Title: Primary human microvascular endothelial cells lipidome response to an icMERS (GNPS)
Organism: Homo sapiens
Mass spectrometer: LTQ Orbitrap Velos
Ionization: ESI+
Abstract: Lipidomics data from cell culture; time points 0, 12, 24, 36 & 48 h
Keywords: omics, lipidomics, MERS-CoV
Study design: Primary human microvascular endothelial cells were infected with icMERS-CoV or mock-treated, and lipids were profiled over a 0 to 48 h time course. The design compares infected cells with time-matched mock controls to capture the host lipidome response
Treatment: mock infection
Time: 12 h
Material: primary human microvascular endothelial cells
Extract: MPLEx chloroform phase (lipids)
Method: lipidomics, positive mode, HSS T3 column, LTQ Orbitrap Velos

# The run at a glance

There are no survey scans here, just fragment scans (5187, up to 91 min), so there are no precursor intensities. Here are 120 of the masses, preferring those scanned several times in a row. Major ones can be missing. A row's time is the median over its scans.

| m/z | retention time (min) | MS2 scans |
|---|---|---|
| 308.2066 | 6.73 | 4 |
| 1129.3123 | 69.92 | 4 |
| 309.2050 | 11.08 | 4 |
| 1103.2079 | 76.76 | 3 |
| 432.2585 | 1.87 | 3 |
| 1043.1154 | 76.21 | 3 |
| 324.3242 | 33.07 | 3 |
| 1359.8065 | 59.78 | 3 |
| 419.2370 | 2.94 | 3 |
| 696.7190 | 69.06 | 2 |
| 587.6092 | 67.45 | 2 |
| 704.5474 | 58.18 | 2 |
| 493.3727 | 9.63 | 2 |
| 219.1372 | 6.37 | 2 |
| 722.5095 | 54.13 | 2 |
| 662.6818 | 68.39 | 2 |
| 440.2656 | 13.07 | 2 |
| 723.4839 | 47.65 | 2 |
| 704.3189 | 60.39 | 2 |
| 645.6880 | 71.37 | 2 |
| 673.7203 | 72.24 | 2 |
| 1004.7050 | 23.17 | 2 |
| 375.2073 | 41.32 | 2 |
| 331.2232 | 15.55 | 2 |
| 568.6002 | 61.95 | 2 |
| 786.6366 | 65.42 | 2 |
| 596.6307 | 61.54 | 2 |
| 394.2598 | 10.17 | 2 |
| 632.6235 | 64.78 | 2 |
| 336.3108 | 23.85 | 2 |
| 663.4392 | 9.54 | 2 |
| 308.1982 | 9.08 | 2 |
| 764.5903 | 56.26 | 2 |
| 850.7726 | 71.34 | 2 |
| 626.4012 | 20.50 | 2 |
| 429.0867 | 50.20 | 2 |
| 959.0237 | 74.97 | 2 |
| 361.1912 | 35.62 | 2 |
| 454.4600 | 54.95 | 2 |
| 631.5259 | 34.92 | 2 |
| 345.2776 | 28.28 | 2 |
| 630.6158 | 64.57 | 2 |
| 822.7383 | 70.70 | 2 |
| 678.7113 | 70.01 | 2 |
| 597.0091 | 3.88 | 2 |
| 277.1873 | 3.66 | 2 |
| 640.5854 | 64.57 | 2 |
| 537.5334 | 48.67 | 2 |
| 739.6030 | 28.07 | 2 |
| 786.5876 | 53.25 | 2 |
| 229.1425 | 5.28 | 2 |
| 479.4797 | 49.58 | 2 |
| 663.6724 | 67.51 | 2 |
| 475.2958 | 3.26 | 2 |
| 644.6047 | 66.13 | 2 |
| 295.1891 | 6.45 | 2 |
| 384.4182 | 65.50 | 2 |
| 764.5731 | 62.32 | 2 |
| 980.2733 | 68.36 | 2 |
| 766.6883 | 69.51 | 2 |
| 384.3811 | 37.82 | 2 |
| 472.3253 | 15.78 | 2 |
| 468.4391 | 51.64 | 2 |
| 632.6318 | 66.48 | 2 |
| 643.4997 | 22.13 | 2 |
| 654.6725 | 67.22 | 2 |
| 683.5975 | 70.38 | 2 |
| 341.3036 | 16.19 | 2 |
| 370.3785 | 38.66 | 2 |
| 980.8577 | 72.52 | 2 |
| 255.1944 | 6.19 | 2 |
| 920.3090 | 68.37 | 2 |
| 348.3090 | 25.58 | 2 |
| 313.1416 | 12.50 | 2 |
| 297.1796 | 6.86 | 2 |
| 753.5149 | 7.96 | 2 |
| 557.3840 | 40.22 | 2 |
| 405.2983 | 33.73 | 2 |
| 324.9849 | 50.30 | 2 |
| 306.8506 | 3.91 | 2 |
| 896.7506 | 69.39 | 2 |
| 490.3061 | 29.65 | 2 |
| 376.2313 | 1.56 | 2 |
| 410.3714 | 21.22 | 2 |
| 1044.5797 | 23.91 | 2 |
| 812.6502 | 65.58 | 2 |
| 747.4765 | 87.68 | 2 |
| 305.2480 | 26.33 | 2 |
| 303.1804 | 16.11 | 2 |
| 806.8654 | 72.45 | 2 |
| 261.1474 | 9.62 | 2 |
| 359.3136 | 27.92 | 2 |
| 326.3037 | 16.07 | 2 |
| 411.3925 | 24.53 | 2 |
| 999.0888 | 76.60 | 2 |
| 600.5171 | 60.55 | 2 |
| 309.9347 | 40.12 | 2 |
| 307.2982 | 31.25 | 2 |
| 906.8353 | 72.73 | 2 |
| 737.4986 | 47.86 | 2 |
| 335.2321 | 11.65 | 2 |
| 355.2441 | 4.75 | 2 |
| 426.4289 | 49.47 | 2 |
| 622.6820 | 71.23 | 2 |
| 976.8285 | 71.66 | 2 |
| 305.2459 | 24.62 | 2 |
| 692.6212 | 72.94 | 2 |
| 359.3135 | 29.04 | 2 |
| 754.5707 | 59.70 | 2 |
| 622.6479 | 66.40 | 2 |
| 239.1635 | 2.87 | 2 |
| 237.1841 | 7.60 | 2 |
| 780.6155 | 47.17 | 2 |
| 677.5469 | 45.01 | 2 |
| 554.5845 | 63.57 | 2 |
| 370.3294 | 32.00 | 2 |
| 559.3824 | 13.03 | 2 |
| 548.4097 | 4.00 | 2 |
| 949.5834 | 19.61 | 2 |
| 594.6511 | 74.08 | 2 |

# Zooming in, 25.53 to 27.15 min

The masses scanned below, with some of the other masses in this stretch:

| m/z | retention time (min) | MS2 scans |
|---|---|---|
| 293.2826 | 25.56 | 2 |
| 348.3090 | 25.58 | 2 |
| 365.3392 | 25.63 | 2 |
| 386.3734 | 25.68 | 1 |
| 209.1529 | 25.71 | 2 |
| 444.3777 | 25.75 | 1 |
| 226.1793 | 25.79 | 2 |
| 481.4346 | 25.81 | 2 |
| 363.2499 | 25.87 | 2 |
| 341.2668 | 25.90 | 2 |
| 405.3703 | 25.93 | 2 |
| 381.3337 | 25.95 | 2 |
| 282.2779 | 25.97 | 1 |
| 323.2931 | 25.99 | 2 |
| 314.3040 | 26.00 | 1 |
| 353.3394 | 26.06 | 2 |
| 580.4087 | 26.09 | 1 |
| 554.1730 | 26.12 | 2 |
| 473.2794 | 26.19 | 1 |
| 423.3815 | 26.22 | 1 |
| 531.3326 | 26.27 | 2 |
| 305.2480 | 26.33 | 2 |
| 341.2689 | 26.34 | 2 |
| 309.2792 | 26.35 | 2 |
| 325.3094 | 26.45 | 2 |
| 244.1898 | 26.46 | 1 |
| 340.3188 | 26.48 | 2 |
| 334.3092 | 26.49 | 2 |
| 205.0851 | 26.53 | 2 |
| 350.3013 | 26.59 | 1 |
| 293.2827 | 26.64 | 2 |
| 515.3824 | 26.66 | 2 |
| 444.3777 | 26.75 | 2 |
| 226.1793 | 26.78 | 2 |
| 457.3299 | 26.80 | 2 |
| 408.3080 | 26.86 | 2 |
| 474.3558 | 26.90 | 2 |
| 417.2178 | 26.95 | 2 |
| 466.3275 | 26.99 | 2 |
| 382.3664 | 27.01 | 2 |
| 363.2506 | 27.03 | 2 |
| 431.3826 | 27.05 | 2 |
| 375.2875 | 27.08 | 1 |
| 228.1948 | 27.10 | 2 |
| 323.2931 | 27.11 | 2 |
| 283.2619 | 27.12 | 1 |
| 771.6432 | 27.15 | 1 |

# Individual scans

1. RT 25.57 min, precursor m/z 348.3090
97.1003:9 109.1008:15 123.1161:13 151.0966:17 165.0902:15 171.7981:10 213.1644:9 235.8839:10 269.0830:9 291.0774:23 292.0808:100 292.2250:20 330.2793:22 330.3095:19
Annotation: Ion formula probably C19H42NO4+. This scan alone may not settle the call.

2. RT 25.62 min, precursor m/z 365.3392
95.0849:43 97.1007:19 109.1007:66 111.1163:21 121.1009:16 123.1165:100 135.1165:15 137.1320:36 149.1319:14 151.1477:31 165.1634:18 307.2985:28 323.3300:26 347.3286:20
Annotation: Likely formula C24H44O2 ([M+H]+, ion C24H45O2+). Estimated probability 0.81.
Peak assignments:
- 347.3286: C24H43O+ (H2O lost)
- 323.3300: C22H43O+ (C2H2O lost)
- 307.2985: C21H39O+ (C3H6O lost)
- 165.1634: C12H21+
- 151.1477: C11H19+
- 149.1319: C11H17+
- 137.1320: C10H17+
- 135.1165: C10H15+
- 123.1165: C9H15+
- 121.1009: C9H13+
- 111.1163: C8H15+
- 109.1007: C8H13+
- 97.1007: C7H13+
- 95.0849: C7H11+

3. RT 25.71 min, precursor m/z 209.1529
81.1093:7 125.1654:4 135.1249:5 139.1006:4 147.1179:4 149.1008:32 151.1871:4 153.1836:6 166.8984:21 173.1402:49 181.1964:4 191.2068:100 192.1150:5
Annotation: Composition C13H21O2+; not identified further. This scan alone may not settle the call. Much of the strong signal is not assigned to this ion.

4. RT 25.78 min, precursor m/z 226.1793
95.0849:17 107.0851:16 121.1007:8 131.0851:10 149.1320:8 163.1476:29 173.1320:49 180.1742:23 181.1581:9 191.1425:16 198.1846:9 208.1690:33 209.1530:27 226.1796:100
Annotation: Composition C13H24NO2+; not identified further. Estimated probability 1.00.
Peak assignments:
- 226.1796: C13H24NO2+ precursor
- 209.1530: C13H21O2+ (NH3 lost)
- 208.1690: C13H22NO+ (H2O lost)
- 198.1846: C12H24NO+ (CO lost)
- 191.1425: C13H19O+ (H2O + NH3 lost)
- 181.1581: C12H21O+ (CH3NO lost)
- 180.1742: C12H22N+ (CH2O2 lost)
- 173.1320: C13H17+ (2 H2O + NH3 lost)
- 163.1476: C12H19+ (CH5NO2 lost)
- 149.1320: C11H17+ (C2H7NO2 lost)
- 131.0851: C10H11+
- 121.1007: C9H13+ (C4H11NO2 lost)
- 107.0851: C8H11+ (C5H13NO2 lost)
- 95.0849: C7H11+ (C6H13NO2 lost)

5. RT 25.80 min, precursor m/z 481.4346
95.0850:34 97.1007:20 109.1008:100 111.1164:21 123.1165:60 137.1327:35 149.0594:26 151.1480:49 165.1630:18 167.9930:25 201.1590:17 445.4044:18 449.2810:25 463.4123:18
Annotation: Best formula C29H56N2O3 as [M+H]+; not identified further.
Peak assignments:
- 201.1590: C10H21N2O2+
- 165.1630: C12H21+
- 151.1480: C11H19+
- 149.0594: C9H9O2+
- 137.1327: C10H17+
- 123.1165: C9H15+
- 111.1164: C8H15+
- 109.1008: C8H13+
- 97.1007: C7H13+
- 95.0850: C7H11+

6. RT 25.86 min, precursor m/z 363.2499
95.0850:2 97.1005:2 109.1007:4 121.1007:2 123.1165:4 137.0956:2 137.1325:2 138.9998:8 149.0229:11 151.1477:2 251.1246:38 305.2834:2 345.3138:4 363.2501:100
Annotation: [M+Na]+ of C20H36O4; probably Bis(2-ethylhexyl), CCCCC(CC)COC(=O)C=CC(=O)OCC(CC)CCCC or a near isomer. Estimated probability 0.72. Likely class: Fatty Acyls.
Peak assignments:
- 363.2501: C20H36NaO4+ precursor
- 251.1246: C12H20NaO4+ (C8H16 lost)
- 151.1477: C11H19+
- 138.9998: C4H4NaO4+
- 137.1325: C10H17+
- 137.0956: C9H13O+
- 123.1165: C9H15+
- 121.1007: C9H13+
- 109.1007: C8H13+
- 97.1005: C7H13+
- 95.0850: C7H11+
Candidates for C20H36O4 [M+Na]+, with the chance of each:
- Bis(2-ethylhexyl), CCCCC(CC)COC(=O)C=CC(=O)OCC(CC)CCCC, p=36%
- 2-Butenedioic acid (2Z)-, dioctyl ester, CCCCCCCCOC(=O)C=CC(=O)OCCCCCCCC, p=7%
- bis(6-methylheptyl) (Z)-but-2-enedioate, CC(C)CCCCCOC(=O)C=CC(=O)OCCCCCC(C)C, p=3%
- other, p=54%

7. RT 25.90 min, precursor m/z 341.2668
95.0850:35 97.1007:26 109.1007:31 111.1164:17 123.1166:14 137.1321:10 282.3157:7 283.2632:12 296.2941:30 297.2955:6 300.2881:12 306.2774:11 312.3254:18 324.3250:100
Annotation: Comes out with scan 6, and together they fit one molecule, C20H36O4, as [M+Na]+ there and [M+H]+ here. The ion is then C20H37O4+.

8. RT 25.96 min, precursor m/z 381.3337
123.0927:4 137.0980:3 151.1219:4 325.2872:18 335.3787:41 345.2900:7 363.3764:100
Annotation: Composition C24H45O3+; not identified further. This scan alone may not settle the call. Much of the strong signal is not assigned to this ion.

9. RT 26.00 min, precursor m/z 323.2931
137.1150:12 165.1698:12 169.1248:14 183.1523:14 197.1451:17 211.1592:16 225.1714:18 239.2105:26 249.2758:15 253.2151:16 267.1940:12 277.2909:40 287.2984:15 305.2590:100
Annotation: Composition C21H39O2+; not identified further. This scan alone may not settle the call. Much of the strong signal is not assigned to this ion.

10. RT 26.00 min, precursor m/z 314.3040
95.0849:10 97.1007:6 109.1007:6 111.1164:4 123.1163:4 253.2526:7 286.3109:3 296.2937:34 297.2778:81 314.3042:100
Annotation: [M+H]+, C19H39NO2, CCCCCCCCCCCCCCCCC(=O)NCCO, Heptadecanoyl Ethanolamide [level 2] Lipid shorthand: NAE 17:0. Chain, branch and double-bond positions are not determined. Compound class: Organic nitrogen compounds / Organonitrogen compounds.
Peak assignments:
- 314.3042: C19H40NO2+ precursor
- 297.2778: C19H37O2+ (NH3 lost)
- 296.2937: C19H38NO+ (H2O lost)
- 253.2526: C17H33O+ (C2H7NO lost)
- 123.1163: C9H15+
- 111.1164: C8H15+
- 109.1007: C8H13+
- 97.1007: C7H13+
- 95.0849: C7H11+

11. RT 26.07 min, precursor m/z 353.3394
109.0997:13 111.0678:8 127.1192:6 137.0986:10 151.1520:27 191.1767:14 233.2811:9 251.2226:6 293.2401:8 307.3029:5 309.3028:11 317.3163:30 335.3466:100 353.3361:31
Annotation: Composition C23H45O2+; not identified further. This scan alone may not settle the call. Much of the strong signal is not assigned to this ion.

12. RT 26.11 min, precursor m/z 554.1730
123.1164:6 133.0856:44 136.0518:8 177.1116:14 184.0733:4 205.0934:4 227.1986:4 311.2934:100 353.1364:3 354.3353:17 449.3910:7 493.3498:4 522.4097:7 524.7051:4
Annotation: By mass alone: 133.0856 C6H13O3+, 123.1164 C9H15+.

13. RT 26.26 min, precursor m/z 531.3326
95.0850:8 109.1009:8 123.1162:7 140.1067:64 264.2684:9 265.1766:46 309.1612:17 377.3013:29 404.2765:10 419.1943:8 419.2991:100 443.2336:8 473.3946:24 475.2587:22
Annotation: By mass alone: 140.1067 C8H14NO+, 123.1162 C9H15+, 109.1009 C8H13+, 95.0850 C7H11+.

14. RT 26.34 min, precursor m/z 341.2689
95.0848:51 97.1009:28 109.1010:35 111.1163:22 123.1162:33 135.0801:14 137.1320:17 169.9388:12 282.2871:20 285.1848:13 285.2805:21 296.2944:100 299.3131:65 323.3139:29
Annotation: By mass alone: 137.1320 C10H17+, 135.0801 C9H11O+, 123.1162 C9H15+, 111.1163 C8H15+, 109.1010 C8H13+, 97.1009 C7H13+, 95.0848 C7H11+.

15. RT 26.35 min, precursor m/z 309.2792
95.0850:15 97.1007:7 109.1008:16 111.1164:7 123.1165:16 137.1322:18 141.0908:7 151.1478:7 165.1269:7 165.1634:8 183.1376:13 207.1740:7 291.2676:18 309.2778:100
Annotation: Composition C20H37O2+; not identified further. Estimated probability 1.00.
Peak assignments:
- 309.2778: C20H37O2+ precursor
- 291.2676: C20H35O+ (H2O lost)
- 207.1740: C14H23O+ (C6H14O lost)
- 183.1376: C11H19O2+ (C9H18 lost)
- 165.1634: C12H21+ (C8H16O2 lost)
- 165.1269: C11H17O+ (C9H20O lost)
- 151.1478: C11H19+ (C9H18O2 lost)
- 141.0908: C8H13O2+ (C12H24 lost)
- 137.1322: C10H17+ (C10H20O2 lost)
- 123.1165: C9H15+ (C11H22O2 lost)
- 111.1164: C8H15+ (C12H22O2 lost)
- 109.1008: C8H13+
- 97.1007: C7H13+
- 95.0850: C7H11+

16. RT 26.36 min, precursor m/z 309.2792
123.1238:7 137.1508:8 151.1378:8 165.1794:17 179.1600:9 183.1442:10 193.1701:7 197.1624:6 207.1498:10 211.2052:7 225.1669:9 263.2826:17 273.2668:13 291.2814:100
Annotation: Composition C20H37O2+; not identified further. This scan alone may not settle the call. Much of the strong signal is not assigned to this ion.

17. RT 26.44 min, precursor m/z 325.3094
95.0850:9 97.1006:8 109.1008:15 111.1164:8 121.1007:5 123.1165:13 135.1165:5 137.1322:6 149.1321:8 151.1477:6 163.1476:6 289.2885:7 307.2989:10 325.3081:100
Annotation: Likely formula C21H40O2 ([M+H]+, ion C21H41O2+). Estimated probability 0.91.
Peak assignments:
- 325.3081: C21H41O2+ precursor
- 307.2989: C21H39O+ (H2O lost)
- 289.2885: C21H37+ (2 H2O lost)
- 163.1476: C12H19+
- 151.1477: C11H19+ (C10H22O2 lost)
- 149.1321: C11H17+
- 137.1322: C10H17+ (C11H24O2 lost)
- 135.1165: C10H15+
- 123.1165: C9H15+
- 121.1007: C9H13+
- 111.1164: C8H15+
- 109.1008: C8H13+
- 97.1006: C7H13+
- 95.0850: C7H11+

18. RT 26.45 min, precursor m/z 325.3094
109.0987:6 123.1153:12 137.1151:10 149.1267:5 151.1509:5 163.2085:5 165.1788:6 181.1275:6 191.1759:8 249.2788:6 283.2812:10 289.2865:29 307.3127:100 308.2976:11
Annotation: Composition C21H41O2+; not identified further. This scan alone may not settle the call. Much of the strong signal is not assigned to this ion.

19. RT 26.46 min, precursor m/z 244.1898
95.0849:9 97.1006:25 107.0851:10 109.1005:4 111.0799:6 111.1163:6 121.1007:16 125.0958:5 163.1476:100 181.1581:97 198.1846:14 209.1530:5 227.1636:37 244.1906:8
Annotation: Composition C13H26NO3+; not identified further. Estimated probability 1.00.
Peak assignments:
- 244.1906: C13H26NO3+ precursor
- 227.1636: C13H23O3+ (NH3 lost)
- 209.1530: C13H21O2+ (H2O + NH3 lost)
- 198.1846: C12H24NO+ (CH2O2 lost)
- 181.1581: C12H21O+ (CH5NO2 lost)
- 163.1476: C12H19+
- 125.0958: C8H13O+ (C5H13NO2 lost)
- 121.1007: C9H13+
- 111.1163: C8H15+ (C5H11NO3 lost)
- 111.0799: C7H11O+ (C6H15NO2 lost)
- 107.0851: C8H11+
- 97.1006: C7H13+ (C6H13NO3 lost)
- 95.0849: C7H11+ (C6H15NO3 lost)

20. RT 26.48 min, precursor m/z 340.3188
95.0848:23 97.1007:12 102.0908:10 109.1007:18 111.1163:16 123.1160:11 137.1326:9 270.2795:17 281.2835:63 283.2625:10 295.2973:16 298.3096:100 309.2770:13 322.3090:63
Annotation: Likely formula C21H41NO2 ([M+H]+, ion C21H42NO2+). Estimated probability 0.75.
Peak assignments:
- 322.3090: C21H40NO+ (H2O lost)
- 309.2770: C20H37O2+ (CH5N lost)
- 298.3096: C19H40NO+ (C2H2O lost)
- 295.2973: C20H39O+ (CH3NO lost)
- 283.2625: C18H35O2+ (C3H7N lost)
- 281.2835: C19H37O+ (C2H5NO lost)
- 270.2795: C17H36NO+ (C4H6O lost)
- 137.1326: C10H17+
- 123.1160: C9H15+
- 111.1163: C8H15+
- 109.1007: C8H13+
- 102.0908: C5H12NO+
- 97.1007: C7H13+
- 95.0848: C7H11+

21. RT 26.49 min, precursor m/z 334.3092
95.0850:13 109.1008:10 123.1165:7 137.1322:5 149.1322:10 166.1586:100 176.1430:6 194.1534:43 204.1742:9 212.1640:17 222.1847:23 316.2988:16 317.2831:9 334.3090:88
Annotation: Composition C22H40NO+; not identified further. Estimated probability 0.97.
Peak assignments:
- 334.3090: C22H40NO+ precursor
- 317.2831: C22H37O+ (NH3 lost)
- 316.2988: C22H38N+ (H2O lost)
- 222.1847: C14H24NO+ (C8H16 lost)
- 204.1742: C14H22N+ (C8H18O lost)
- 194.1534: C12H20NO+ (C10H20 lost)
- 176.1430: C12H18N+ (C10H22O lost)
- 166.1586: C11H20N+ (C11H20O lost)
- 149.1322: C11H17+ (C11H23NO lost)
- 137.1322: C10H17+ (C12H23NO lost)
- 123.1165: C9H15+
- 109.1008: C8H13+
- 95.0850: C7H11+

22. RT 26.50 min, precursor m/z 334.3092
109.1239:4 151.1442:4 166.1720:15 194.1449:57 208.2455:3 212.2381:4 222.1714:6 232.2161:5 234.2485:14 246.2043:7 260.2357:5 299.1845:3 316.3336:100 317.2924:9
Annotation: Composition C22H40NO+; not identified further. This scan alone may not settle the call. Much of the strong signal is not assigned to this ion.

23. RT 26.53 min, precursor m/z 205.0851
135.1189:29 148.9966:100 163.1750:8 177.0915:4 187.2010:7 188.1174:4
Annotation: Ion formula probably C12H13O3+. This scan alone may not settle the call. Much of the strong signal is not assigned to this ion.

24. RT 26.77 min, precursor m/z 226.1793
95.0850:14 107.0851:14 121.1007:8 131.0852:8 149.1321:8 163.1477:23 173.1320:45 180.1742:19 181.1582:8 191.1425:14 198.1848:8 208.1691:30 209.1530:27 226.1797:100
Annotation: Composition C13H24NO2+; not identified further. Estimated probability 1.00.
Peak assignments:
- 226.1797: C13H24NO2+ precursor
- 209.1530: C13H21O2+ (NH3 lost)
- 208.1691: C13H22NO+ (H2O lost)
- 198.1848: C12H24NO+ (CO lost)
- 191.1425: C13H19O+ (H2O + NH3 lost)
- 181.1582: C12H21O+ (CH3NO lost)
- 180.1742: C12H22N+ (CH2O2 lost)
- 173.1320: C13H17+ (2 H2O + NH3 lost)
- 163.1477: C12H19+ (CH5NO2 lost)
- 149.1321: C11H17+ (C2H7NO2 lost)
- 131.0852: C10H11+
- 121.1007: C9H13+ (C4H11NO2 lost)
- 107.0851: C8H11+ (C5H13NO2 lost)
- 95.0850: C7H11+ (C6H13NO2 lost)

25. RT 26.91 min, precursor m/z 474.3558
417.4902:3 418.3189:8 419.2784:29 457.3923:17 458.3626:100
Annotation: Ion formula probably C29H48NO4+. This scan alone may not settle the call.

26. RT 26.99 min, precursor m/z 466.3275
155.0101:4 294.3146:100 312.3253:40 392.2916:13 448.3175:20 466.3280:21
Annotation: Likely formula C23H48NO6P ([M+H]+, ion C23H49NO6P+). Estimated probability 0.98. Likely class: Glycerophospholipids.
Peak assignments:
- 466.3280: C23H49NO6P+ precursor
- 448.3175: C23H47NO5P+ (H2O lost)
- 392.2916: C20H43NO4P+ (C3H6O2 lost)
- 312.3253: C20H42NO+ (C3H7O5P lost)
- 294.3146: C20H40N+ (C3H9O6P lost)
- 155.0101: C3H8O5P+

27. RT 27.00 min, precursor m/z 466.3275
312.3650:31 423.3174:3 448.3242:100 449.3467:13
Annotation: Composition C23H49NO6P+; not identified further. This scan alone may not settle the call. Much of the strong signal is not assigned to this ion.

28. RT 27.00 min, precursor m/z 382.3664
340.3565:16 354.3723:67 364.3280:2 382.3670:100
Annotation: Composition C24H48NO2+; not identified further. Estimated probability 0.99.
Peak assignments:
- 382.3670: C24H48NO2+ precursor
- 354.3723: C23H48NO+ (CO lost)
- 340.3565: C22H46NO+ (C2H2O lost)

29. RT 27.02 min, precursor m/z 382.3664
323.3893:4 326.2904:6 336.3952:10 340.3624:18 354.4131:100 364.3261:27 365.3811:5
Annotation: Ion formula probably C24H48NO2+. Much of the strong signal is not assigned to this ion.

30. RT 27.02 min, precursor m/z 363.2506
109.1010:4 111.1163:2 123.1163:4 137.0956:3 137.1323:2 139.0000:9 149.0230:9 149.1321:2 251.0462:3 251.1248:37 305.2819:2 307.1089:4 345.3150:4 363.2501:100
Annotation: Ion formula probably C20H36NaO4+. This spectrum alone may not be enough to confirm it. Estimated probability 0.66.
Peak assignments:
- 363.2501: C20H36NaO4+ precursor
- 251.1248: C12H20NaO4+ (C8H16 lost)
- 149.1321: C11H17+
- 139.0000: C4H4NaO4+
- 137.1323: C10H17+
- 137.0956: C9H13O+
- 123.1163: C9H15+
- 111.1163: C8H15+
- 109.1010: C8H13+
Candidates for C20H36O4 [M+Na]+, with the chance of each:
- 12-acetyloxyoctadec-9-enoic acid, CCCCCCC(CC=CCCCCCCCC(=O)O)OC(C)=O, p=7%
- 8-acetyloxyoctadec-9-enoic acid, CCCCCCCCC=CC(CCCCCCC(=O)O)OC(C)=O, p=5%
- other, p=88%

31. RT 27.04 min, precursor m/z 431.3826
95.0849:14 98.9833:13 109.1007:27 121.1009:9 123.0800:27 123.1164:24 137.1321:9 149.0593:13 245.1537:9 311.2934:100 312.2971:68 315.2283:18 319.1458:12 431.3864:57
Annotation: By mass alone: 137.1321 C10H17+, 123.1164 C9H15+, 123.0800 C8H11O+, 121.1009 C9H13+, 109.1007 C8H13+, 95.0849 C7H11+.

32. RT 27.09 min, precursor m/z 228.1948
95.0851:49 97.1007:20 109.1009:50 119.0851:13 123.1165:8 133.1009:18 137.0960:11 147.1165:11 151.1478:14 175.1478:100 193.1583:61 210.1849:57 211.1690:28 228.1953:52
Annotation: Composition C13H26NO2+; not identified further. Estimated probability 1.00. Likely class: Fatty Acyls.
Peak assignments:
- 228.1953: C13H26NO2+ precursor
- 211.1690: C13H23O2+ (NH3 lost)
- 210.1849: C13H24NO+ (H2O lost)
- 193.1583: C13H21O+ (H2O + NH3 lost)
- 175.1478: C13H19+ (2 H2O + NH3 lost)
- 151.1478: C11H19+ (C2H7NO2 lost)
- 147.1165: C11H15+
- 133.1009: C10H13+
- 123.1165: C9H15+ (C4H11NO2 lost)
- 119.0851: C9H11+
- 109.1009: C8H13+ (C5H13NO2 lost)
- 97.1007: C7H13+ (C6H13NO2 lost)
- 95.0851: C7H11+ (C6H15NO2 lost)

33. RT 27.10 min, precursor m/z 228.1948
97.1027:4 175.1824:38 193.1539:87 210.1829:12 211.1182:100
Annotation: Composition C13H26NO2+; not identified further. This scan alone may not settle the call. Much of the strong signal is not assigned to this ion.

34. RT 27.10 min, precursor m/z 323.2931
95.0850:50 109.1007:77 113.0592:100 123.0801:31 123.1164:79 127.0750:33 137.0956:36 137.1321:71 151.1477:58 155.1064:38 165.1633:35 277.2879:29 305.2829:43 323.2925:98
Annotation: Likely formula C21H38O2 ([M+H]+, ion C21H39O2+). Estimated probability 0.81.
Peak assignments:
- 323.2925: C21H39O2+ precursor
- 305.2829: C21H37O+ (H2O lost)
- 277.2879: C20H37+ (CH2O2 lost)
- 165.1633: C12H21+ (C9H18O2 lost)
- 155.1064: C9H15O2+ (C12H24 lost)
- 151.1477: C11H19+ (C10H20O2 lost)
- 137.1321: C10H17+ (C11H22O2 lost)
- 137.0956: C9H13O+ (C12H26O lost)
- 127.0750: C7H11O2+ (C14H28 lost)
- 123.1164: C9H15+
- 123.0801: C8H11O+
- 113.0592: C6H9O2+
- 109.1007: C8H13+
- 95.0850: C7H11+
Candidates for C21H38O2 [M+H]+, with the chance of each:
- 3-Hexadecyl-5-methylfuran-2(5H)-one, CCCCCCCCCCCCCCCCC1=CC(C)OC1=O, p=16%
- other, p=84%

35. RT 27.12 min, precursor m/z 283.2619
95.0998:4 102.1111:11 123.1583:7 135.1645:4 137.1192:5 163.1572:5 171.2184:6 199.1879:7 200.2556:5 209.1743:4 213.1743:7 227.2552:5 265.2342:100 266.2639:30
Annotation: Ion formula probably C18H35O2+.

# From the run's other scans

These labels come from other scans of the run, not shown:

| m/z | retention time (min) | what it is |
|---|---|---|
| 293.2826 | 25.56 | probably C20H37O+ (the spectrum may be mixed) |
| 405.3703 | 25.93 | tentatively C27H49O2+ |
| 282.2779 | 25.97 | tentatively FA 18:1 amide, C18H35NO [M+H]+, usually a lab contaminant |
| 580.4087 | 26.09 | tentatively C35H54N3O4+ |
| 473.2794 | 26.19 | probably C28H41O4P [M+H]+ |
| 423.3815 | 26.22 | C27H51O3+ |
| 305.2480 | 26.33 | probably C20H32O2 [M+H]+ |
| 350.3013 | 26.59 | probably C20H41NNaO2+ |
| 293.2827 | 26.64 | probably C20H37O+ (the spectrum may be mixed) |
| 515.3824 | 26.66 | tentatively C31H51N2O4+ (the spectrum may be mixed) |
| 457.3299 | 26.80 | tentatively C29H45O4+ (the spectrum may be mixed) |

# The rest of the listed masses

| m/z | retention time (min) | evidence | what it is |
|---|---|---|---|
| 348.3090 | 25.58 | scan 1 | tentatively C19H42NO4+ |
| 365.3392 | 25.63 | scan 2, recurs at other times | probably C24H44O2 [M+H]+ (perhaps background, or a peak's tail) |
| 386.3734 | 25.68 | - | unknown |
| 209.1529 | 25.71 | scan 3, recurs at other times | probably C13H21O2+ (the spectrum may be mixed) (perhaps background, or a peak's tail) |
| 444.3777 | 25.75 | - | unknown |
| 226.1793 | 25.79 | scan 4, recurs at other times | C13H24NO2+ (perhaps background, or a peak's tail) |
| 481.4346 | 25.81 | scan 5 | probably C29H56N2O3 [M+H]+ |
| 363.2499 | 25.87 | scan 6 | likely Bis(2-ethylhexyl) or an isomer, C20H36O4 [M+Na]+, usually a lab contaminant |
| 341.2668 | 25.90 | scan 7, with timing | probably [M+H]+ of the molecule that gives 363.2499 (likely Bis(2-ethylhexyl) or an isomer), usually a lab contaminant |
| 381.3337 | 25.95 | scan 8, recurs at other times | probably C24H45O3+ (the spectrum may be mixed) (perhaps background, or a peak's tail) |
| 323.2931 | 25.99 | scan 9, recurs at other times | probably C21H39O2+ (the spectrum may be mixed) (perhaps background, or a peak's tail) |
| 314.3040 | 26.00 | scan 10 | putatively Heptadecanoyl Ethanolamide or an isomer, C19H39NO2 [M+H]+ |
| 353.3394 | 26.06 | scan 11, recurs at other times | probably C23H45O2+ (the spectrum may be mixed) (perhaps background, or a peak's tail) |
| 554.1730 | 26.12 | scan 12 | unknown |
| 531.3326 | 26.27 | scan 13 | unknown |
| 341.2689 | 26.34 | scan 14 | unknown |
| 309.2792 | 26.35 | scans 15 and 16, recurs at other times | C20H37O2+ (perhaps background, or a peak's tail) |
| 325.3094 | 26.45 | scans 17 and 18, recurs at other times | probably C21H40O2 [M+H]+ (perhaps background, or a peak's tail) |
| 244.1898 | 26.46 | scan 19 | C13H26NO3+ |
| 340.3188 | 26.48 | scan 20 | probably C21H41NO2 [M+H]+ |
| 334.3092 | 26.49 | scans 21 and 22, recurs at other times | C22H40NO+ (perhaps background, or a peak's tail) |
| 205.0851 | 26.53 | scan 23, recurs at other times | tentatively C12H13O3+ (the spectrum may be mixed) (perhaps background, or a peak's tail) |
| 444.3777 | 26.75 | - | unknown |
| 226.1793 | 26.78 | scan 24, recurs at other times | C13H24NO2+ (perhaps background, or a peak's tail) |
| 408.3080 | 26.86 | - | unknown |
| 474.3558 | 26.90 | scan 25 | tentatively C29H48NO4+ |
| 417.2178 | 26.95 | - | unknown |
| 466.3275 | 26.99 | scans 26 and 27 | probably C23H48NO6P [M+H]+ |
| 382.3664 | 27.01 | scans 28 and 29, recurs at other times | C24H48NO2+ (perhaps background, or a peak's tail) |
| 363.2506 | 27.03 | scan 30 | tentatively C20H36NaO4+ |
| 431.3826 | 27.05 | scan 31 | unknown |
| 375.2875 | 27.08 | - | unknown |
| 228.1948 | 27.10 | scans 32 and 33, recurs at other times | C13H26NO2+ (perhaps background, or a peak's tail) |
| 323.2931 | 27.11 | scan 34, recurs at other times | probably C21H38O2 [M+H]+ (perhaps background, or a peak's tail) |
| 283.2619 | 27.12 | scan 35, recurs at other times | tentatively C18H35O2+ (perhaps background, or a peak's tail) |
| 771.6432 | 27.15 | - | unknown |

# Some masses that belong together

- At 25.87 min, 2 masses probably come from one molecule, likely Bis(2-ethylhexyl) or an isomer (C20H36O4), usually a lab contaminant: 363.2499 [M+Na]+ and 341.2668 [M+H]+.